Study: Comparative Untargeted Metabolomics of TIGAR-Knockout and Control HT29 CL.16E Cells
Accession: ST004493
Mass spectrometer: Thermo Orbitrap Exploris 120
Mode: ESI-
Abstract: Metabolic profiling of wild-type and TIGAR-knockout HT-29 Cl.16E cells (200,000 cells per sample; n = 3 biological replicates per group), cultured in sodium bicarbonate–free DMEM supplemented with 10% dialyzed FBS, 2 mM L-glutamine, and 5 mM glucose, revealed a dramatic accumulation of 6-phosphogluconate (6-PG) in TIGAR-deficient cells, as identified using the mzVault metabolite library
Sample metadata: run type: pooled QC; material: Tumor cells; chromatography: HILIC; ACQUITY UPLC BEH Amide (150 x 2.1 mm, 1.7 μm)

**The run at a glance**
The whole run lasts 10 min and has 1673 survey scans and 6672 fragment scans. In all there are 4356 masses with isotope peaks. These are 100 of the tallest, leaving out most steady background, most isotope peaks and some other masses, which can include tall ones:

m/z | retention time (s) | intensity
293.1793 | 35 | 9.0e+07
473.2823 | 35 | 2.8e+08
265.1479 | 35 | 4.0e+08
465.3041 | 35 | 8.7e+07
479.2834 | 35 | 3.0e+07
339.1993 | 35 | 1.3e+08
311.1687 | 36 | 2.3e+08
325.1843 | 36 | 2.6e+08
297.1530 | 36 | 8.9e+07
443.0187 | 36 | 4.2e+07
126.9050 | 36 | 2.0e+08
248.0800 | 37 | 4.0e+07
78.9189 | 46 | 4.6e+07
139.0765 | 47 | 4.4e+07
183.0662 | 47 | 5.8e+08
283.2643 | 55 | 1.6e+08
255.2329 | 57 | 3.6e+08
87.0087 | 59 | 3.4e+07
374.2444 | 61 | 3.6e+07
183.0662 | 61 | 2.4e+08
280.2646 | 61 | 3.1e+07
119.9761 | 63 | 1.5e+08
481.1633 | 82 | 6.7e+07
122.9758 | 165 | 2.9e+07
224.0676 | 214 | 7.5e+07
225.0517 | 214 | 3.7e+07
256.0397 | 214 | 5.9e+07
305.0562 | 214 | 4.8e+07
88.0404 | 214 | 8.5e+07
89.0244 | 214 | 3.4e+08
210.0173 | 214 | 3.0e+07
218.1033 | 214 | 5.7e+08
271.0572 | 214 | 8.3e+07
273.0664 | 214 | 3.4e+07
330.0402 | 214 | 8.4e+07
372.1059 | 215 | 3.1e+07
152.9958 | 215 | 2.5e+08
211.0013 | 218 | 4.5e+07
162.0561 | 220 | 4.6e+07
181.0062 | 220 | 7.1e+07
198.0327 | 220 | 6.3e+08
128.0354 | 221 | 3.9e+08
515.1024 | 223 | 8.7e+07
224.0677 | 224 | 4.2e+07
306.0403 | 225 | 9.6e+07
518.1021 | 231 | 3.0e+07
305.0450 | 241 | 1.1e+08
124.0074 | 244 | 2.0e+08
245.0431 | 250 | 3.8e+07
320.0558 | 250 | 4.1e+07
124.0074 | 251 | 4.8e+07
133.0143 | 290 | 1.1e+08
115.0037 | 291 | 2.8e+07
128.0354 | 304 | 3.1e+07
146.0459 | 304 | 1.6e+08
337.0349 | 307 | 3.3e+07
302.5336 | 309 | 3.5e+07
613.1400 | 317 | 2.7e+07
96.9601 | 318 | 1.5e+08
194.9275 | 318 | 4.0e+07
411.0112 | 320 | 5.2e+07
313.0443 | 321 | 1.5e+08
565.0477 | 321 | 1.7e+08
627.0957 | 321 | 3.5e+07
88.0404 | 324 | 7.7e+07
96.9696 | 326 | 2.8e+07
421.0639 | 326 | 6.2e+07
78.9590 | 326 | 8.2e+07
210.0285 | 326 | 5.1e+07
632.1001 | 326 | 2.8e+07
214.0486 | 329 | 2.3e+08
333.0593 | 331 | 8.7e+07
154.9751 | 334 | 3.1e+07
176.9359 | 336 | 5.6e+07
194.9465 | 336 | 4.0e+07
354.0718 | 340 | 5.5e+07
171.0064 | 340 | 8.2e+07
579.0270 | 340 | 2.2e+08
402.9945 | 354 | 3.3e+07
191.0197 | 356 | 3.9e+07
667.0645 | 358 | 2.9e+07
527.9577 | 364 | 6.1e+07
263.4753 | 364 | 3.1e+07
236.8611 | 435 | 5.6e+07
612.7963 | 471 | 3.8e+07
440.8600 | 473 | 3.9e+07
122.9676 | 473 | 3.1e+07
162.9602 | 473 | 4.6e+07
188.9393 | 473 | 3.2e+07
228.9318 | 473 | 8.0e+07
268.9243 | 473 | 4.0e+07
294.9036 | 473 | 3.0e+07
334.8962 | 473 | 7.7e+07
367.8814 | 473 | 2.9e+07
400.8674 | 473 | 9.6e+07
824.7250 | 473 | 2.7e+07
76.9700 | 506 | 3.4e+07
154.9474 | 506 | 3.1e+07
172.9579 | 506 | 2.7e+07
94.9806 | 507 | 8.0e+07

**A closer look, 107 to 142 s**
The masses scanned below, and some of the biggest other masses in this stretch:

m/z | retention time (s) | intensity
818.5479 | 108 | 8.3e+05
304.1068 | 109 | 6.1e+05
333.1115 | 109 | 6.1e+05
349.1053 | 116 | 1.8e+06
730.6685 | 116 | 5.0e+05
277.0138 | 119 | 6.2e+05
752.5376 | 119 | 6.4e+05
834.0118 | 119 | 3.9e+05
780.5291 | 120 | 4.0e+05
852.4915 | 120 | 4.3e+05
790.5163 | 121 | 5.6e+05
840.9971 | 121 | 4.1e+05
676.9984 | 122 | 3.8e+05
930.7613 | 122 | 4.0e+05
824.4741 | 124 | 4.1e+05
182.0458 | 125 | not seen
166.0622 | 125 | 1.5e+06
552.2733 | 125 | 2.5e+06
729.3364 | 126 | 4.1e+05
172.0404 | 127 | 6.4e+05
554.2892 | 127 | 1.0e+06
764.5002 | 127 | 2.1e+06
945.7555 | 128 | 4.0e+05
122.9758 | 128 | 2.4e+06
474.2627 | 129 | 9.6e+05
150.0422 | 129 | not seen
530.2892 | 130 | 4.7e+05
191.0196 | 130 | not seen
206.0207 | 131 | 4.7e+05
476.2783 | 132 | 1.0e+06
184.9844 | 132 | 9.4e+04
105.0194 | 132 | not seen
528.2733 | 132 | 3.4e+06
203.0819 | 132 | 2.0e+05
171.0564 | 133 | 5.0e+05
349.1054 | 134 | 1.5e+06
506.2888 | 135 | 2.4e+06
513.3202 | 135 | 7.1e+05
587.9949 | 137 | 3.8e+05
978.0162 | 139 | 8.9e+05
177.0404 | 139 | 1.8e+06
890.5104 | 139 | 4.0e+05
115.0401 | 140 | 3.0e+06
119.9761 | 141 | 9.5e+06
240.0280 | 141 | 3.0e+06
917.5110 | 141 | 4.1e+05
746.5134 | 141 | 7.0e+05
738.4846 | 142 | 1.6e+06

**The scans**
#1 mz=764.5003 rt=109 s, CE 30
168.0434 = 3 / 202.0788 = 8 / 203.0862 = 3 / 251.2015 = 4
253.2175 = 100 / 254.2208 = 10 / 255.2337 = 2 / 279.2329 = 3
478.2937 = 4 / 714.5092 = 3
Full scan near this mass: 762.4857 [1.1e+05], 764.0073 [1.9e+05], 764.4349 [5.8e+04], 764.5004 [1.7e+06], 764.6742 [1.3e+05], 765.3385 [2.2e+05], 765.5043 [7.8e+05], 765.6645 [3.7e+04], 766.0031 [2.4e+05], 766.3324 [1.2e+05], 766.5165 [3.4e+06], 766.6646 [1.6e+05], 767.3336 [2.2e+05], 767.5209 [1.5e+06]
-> A weak lead: PC 32:2, C40H76NO8P, [M+Cl]-.
Peak formulas, by exact mass:
  253.2175 C16H29O2-
  251.2015 C16H27O2-

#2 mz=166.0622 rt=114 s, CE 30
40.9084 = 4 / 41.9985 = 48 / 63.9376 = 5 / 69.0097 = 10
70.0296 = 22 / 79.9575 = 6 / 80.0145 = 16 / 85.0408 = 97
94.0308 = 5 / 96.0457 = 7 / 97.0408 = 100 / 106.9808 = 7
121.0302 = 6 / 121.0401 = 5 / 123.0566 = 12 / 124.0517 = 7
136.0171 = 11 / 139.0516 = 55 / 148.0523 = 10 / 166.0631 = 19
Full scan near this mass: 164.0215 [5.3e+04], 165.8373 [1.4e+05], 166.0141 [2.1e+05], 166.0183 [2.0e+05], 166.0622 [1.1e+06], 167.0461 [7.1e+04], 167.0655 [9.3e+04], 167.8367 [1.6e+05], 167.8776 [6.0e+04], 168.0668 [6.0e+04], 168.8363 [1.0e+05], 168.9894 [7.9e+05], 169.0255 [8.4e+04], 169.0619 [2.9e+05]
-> Composition C7H8N3O2-; not identified further.
Peak formulas, by exact mass:
  166.0631 precursor
  148.0523 C7H6N3O- (H2O lost)
  139.0516 C6H7N2O2- (HCN lost)
  124.0517 C5H6N3O- (C2H2O lost)
  123.0566 C6H7N2O- (HNCO lost)
  121.0401 C6H5N2O- (CH3NO lost)
  97.0408 C4H5N2O- (C3H3NO lost)
  96.0457 C5H6NO- (C2H2N2O lost)
  94.0308 C5H4NO- (C2H4N2O lost)
  85.0408 C3H5N2O- (C4H3NO lost)
  80.0145 C4H2NO- (C3H6N2O lost)
  70.0296 C3H4NO- (C4H4N2O lost)
  69.0097 C2HN2O- (C5H7NO lost)
  41.9985 CNO-

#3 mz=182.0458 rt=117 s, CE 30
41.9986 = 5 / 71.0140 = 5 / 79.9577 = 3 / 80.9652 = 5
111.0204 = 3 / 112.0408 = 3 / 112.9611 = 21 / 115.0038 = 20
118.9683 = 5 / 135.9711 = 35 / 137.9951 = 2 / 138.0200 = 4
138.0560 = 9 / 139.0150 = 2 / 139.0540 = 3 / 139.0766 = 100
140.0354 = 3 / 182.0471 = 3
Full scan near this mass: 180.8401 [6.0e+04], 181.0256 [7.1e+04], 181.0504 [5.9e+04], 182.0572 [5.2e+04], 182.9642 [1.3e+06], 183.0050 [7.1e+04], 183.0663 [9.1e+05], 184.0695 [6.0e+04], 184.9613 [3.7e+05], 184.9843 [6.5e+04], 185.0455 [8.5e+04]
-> Best ion formula, uncertain: C8H8NO4-. Much of the strong signal is not assigned to this ion.

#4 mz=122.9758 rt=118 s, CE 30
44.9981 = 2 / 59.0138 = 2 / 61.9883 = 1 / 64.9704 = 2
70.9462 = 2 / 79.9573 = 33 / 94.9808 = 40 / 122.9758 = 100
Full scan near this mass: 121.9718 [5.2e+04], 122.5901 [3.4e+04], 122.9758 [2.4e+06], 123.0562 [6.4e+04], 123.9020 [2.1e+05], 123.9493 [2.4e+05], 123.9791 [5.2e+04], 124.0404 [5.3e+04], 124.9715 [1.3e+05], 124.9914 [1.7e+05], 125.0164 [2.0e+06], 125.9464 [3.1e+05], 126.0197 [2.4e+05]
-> C2H3O4S-; most likely C2H4O4S as [M-H]-. No structure assigned. Class: Organic sulfonic acids and derivatives.
Structure candidates for C2H4O4S [M-H]-, most likely first:
  Sulfoacetaldehyde, O=CCS(=O)(=O)O 48%
  oxirane-2-sulfonic acid, O=S(=O)(O)C1CO1 4%
  none of these 48%
Peak formulas, by exact mass:
  122.9758 precursor
  94.9808 CH3O3S- (CO lost)
  64.9704 HO2S- (C2H2O2 lost)
  59.0138 C2H3O2- (O2S lost)
  44.9981 CHO2- (CH2O2S lost)

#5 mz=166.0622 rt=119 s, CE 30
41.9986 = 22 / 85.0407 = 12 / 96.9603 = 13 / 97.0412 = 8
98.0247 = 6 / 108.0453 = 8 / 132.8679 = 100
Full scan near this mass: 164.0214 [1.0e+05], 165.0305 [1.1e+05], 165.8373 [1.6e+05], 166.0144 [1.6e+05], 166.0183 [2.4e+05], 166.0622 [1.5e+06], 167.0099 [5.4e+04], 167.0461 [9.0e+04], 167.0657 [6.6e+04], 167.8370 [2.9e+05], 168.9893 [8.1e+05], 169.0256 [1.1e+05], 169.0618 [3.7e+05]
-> Composition C7H8N3O2-; not identified further. This scan alone may not settle the call. Much of the strong signal is not assigned to this ion.

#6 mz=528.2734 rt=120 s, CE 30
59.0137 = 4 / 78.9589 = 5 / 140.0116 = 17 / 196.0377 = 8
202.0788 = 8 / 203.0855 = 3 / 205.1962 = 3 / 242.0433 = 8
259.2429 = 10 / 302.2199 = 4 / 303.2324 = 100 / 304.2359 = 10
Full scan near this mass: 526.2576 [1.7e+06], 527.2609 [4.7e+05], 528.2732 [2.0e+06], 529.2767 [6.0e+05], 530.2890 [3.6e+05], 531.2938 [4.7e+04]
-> C26H43NO8P-; most likely C26H44NO8P as [M-H]-. No structure assigned.
Structure candidates for C26H44NO8P [M-H]-, most likely first:
  CCCCCC=CCC=CCC=CCC=CCCCC(=O)OC(COC=O)COP(=O)(O)OCCN (in silico) 12%
  CCCCCC=CCC=CCC=CCC=CCCCC(=O)OCC(COP(=O)(O)OCCN)OC=O (in silico) 6%
  none of these 82%
Peak formulas, by exact mass:
  303.2324 C20H31O2-
  259.2429 C19H31-
  242.0433 C6H13NO7P-
  196.0377 C5H11NO5P-
  140.0116 C2H7NO4P-
  78.9589 O3P-

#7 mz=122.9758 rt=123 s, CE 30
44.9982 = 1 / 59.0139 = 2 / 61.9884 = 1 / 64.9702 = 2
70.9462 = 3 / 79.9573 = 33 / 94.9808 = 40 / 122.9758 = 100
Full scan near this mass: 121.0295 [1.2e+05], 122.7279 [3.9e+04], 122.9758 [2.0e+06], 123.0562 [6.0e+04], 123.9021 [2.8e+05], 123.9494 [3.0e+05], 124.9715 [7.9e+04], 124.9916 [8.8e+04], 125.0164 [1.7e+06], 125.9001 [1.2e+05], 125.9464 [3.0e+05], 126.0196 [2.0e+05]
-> C2H3O4S-; most likely C2H4O4S as [M-H]-. No structure assigned.
Structure candidates for C2H4O4S [M-H]-, most likely first:
  Sulfoacetaldehyde, O=CCS(=O)(=O)O 48%
  oxirane-2-sulfonic acid, O=S(=O)(O)C1CO1 4%
  none of these 48%
Peak formulas, by exact mass:
  122.9758 precursor
  94.9808 CH3O3S- (CO lost)
  59.0139 C2H3O2- (O2S lost)

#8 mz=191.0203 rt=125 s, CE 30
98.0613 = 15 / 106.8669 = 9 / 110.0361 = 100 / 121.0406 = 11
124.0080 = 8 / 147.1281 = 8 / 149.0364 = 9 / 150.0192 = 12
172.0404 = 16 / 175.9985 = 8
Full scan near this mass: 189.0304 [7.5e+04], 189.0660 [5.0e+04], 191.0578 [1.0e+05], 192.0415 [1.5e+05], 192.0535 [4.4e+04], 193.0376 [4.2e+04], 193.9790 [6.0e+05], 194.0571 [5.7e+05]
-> Fragments with one fitting formula: 110.0361 C4H4N3O-.

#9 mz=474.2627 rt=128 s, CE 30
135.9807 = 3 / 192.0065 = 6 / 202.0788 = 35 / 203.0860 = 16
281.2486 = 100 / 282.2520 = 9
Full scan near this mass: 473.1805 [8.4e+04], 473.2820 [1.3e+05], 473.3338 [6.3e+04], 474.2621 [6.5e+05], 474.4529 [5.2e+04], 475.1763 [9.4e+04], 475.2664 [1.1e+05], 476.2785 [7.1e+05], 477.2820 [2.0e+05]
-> Best formula C23H42NO7P as [M-H]-; not identified further.
Peak formulas, by exact mass:
  281.2486 C18H33O2-
  192.0065 C5H7NO5P-

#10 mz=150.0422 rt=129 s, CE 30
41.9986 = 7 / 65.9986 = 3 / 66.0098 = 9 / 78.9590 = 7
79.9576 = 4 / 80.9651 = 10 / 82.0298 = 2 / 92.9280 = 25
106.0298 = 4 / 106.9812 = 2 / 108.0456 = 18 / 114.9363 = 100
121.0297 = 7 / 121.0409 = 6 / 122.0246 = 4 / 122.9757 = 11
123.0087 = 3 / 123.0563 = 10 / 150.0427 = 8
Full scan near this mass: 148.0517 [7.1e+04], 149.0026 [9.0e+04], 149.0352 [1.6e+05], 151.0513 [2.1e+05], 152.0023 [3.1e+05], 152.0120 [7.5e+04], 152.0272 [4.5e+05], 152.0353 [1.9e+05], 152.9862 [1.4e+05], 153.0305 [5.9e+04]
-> Best ion formula, uncertain: C5H4N5O-. The call may need more than this one scan. Much of the strong signal is not assigned to this ion.

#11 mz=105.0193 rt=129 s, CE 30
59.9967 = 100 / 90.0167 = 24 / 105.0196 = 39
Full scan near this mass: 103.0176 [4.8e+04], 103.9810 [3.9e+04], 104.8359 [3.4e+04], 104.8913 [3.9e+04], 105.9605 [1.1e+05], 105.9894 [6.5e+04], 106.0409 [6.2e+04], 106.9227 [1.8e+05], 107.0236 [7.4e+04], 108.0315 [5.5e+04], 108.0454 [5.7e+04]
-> Composition C3H5O4-; not identified further. This scan alone may not settle the call. Much of the strong signal is not assigned to this ion.

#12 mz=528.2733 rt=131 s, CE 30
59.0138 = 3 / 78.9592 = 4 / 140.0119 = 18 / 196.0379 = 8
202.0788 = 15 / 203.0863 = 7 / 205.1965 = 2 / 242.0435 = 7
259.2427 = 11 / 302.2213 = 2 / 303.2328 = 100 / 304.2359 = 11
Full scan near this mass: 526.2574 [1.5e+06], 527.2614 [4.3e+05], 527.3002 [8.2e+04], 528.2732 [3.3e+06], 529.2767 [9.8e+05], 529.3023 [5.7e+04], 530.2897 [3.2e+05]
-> C26H43NO8P-; most likely C26H44NO8P as [M-H]-. No structure assigned. Class: Glycerophospholipids.
Structure candidates for C26H44NO8P [M-H]-, most likely first:
  CCCCCC=CCC=CCC=CCC=CCCCC(=O)OC(COC=O)COP(=O)(O)OCCN (in silico) 12%
  CCCCCC=CCC=CCC=CCC=CCCCC(=O)OCC(COP(=O)(O)OCCN)OC=O (in silico) 6%
  none of these 82%
Peak formulas, by exact mass:
  303.2328 C20H31O2-
  259.2427 C19H31-
  242.0435 C6H13NO7P-
  196.0379 C5H11NO5P-
  140.0119 C2H7NO4P-
  78.9592 O3P-

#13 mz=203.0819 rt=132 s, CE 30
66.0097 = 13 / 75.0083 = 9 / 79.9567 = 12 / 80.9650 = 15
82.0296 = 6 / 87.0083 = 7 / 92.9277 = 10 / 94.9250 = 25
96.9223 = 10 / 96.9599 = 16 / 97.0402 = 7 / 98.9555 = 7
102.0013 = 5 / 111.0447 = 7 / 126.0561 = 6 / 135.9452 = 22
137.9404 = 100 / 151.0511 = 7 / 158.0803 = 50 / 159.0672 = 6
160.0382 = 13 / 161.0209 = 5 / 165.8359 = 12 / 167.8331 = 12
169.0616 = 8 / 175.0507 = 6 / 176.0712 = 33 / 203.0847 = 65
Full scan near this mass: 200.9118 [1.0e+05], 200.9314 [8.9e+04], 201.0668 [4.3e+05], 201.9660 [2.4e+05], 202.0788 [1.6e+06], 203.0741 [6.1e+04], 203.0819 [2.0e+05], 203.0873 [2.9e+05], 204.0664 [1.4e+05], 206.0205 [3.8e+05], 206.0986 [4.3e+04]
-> Mass differences fit HCN to 176.0712. Fragments with one fitting formula: 159.0672 C8H7N4-, 126.0561 C6H8NO2-, 82.0296 C4H4NO-. The spectrum may be mixed.

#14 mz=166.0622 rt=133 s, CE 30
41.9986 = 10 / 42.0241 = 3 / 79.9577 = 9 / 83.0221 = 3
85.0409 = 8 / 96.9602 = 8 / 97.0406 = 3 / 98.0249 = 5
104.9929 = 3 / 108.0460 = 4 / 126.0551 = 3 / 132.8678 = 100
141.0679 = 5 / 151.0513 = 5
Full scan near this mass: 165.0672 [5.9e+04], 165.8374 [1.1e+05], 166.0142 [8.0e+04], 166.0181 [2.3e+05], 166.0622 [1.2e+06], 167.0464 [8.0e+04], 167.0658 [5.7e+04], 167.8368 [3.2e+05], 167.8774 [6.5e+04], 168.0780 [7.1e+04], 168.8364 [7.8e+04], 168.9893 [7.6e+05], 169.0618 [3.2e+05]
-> Composition C7H8N3O2-; not identified further. This scan alone may not settle the call. Much of the strong signal is not assigned to this ion.

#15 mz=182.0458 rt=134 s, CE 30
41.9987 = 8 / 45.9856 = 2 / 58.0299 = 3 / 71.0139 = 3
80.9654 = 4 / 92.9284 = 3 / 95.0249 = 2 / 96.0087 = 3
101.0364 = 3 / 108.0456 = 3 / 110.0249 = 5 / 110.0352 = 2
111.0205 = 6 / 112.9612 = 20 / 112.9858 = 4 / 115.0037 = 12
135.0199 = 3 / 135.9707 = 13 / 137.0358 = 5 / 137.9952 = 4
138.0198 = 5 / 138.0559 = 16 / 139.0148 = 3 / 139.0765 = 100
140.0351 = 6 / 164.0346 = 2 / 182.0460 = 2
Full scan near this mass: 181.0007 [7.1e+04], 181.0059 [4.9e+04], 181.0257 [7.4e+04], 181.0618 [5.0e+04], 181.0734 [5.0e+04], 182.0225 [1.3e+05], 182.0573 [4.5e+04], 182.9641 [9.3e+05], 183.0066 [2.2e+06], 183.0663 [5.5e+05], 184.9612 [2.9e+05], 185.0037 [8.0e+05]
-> Best ion formula, uncertain: C8H8NO4-. Much of the strong signal is not assigned to this ion.

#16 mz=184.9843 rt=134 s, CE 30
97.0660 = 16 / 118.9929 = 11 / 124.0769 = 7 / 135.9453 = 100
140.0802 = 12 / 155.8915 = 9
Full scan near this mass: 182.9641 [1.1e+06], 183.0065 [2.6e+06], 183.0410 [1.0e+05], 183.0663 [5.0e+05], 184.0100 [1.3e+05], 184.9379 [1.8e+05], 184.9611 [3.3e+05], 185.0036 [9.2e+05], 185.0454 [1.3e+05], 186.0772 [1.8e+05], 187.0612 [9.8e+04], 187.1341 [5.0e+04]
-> Unknown.

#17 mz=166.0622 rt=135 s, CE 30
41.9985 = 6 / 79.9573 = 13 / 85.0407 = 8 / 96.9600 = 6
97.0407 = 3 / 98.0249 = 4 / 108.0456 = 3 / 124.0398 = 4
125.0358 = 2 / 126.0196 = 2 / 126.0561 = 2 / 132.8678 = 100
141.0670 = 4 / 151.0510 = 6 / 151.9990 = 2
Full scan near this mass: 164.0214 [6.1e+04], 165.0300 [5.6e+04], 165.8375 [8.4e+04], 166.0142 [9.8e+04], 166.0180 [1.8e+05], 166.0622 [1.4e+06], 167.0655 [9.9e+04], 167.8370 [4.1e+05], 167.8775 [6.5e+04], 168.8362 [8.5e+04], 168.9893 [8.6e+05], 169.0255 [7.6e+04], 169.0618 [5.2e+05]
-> Composition C7H8N3O2-; not identified further. This scan alone may not settle the call. Much of the strong signal is not assigned to this ion.

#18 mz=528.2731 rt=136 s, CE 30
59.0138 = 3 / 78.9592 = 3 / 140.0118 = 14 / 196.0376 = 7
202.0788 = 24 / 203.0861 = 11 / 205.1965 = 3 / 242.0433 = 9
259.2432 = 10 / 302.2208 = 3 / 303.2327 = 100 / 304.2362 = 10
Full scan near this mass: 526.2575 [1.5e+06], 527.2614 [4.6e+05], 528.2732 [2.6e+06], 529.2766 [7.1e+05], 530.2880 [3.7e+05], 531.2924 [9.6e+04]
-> C26H43NO8P-; most likely C26H44NO8P as [M-H]-. No structure assigned. Class: Glycerophospholipids.
Structure candidates for C26H44NO8P [M-H]-, most likely first:
  CCCCCC=CCC=CCC=CCC=CCCCC(=O)OC(COC=O)COP(=O)(O)OCCN (in silico) 12%
  CCCCCC=CCC=CCC=CCC=CCCCC(=O)OCC(COP(=O)(O)OCCN)OC=O (in silico) 6%
  none of these 82%
Peak formulas, by exact mass:
  303.2327 C20H31O2-
  259.2432 C19H31-
  242.0433 C6H13NO7P-
  196.0376 C5H11NO5P-
  140.0118 C2H7NO4P-

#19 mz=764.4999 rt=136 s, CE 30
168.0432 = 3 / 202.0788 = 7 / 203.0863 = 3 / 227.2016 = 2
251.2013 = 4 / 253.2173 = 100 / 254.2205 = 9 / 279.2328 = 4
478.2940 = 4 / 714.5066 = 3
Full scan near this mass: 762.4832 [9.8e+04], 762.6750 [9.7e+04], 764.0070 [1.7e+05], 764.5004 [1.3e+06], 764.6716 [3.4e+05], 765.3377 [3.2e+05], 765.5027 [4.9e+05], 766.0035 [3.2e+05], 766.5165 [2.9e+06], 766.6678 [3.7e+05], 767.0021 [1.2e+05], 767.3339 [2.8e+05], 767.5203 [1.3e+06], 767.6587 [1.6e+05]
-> A weak lead: PC 32:2, C40H76NO8P, [M+Cl]-.
Peak formulas, by exact mass:
  253.2173 C16H29O2-

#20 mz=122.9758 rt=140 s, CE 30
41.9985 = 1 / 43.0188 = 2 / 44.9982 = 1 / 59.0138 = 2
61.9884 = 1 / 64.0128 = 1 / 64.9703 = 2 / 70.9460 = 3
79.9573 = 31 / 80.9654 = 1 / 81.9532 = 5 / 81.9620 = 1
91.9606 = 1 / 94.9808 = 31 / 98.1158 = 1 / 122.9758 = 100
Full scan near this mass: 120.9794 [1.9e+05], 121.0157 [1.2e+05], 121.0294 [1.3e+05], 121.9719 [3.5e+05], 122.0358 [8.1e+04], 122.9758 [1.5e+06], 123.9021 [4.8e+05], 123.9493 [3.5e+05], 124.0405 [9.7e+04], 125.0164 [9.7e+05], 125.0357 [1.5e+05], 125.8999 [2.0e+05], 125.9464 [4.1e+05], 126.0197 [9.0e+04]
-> C2H3O4S-; most likely C2H4O4S as [M-H]-. No structure assigned. Class: Organic sulfonic acids and derivatives.
Structure candidates for C2H4O4S [M-H]-, most likely first:
  Sulfoacetaldehyde, O=CCS(=O)(=O)O 48%
  oxirane-2-sulfonic acid, O=S(=O)(O)C1CO1 4%
  none of these 48%
Peak formulas, by exact mass:
  122.9758 precursor
  94.9808 CH3O3S- (CO lost)
  64.9703 HO2S- (C2H2O2 lost)
  59.0138 C2H3O2- (O2S lost)
  43.0188 C2H3O- (SO3 lost)

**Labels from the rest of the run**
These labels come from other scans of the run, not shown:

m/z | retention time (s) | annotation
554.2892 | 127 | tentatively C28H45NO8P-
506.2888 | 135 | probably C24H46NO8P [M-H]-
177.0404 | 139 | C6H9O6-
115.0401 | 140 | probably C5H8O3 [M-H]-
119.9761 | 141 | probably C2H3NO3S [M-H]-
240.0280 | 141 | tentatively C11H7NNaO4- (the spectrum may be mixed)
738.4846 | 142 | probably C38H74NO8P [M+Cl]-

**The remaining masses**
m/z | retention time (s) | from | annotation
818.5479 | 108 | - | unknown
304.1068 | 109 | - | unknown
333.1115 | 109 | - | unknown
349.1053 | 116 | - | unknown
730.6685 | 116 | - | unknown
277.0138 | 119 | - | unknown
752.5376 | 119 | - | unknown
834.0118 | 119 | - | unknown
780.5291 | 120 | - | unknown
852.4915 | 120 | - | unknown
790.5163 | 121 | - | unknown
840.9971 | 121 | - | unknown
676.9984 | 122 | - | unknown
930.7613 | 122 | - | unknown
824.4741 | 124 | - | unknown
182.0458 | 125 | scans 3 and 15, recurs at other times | tentatively C8H8NO4- (the spectrum may be mixed) (not in the survey scan, so doubtful) (perhaps background, or a peak's tail)
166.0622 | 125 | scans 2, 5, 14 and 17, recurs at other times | C7H8N3O2- (perhaps background, or a peak's tail)
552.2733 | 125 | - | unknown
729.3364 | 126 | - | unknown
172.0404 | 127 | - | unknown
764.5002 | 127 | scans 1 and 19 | tentatively PC 32:2, C40H76NO8P [M+Cl]-
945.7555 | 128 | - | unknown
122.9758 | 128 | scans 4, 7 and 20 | probably C2H4O4S [M-H]-
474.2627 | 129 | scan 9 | probably C23H42NO7P [M-H]-
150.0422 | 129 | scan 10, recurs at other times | tentatively C5H4N5O- (the spectrum may be mixed) (not in the survey scan, so doubtful) (perhaps background, or a peak's tail)
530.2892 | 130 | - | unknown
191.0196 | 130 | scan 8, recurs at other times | unknown (perhaps background, or a peak's tail)
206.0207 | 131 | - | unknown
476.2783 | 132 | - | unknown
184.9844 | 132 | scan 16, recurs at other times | unknown (perhaps background, or a peak's tail)
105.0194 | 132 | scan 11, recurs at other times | probably C3H5O4- (the spectrum may be mixed) (not in the survey scan, so doubtful) (perhaps background, or a peak's tail)
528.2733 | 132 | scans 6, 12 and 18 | probably C26H44NO8P [M-H]-
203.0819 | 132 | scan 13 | unknown
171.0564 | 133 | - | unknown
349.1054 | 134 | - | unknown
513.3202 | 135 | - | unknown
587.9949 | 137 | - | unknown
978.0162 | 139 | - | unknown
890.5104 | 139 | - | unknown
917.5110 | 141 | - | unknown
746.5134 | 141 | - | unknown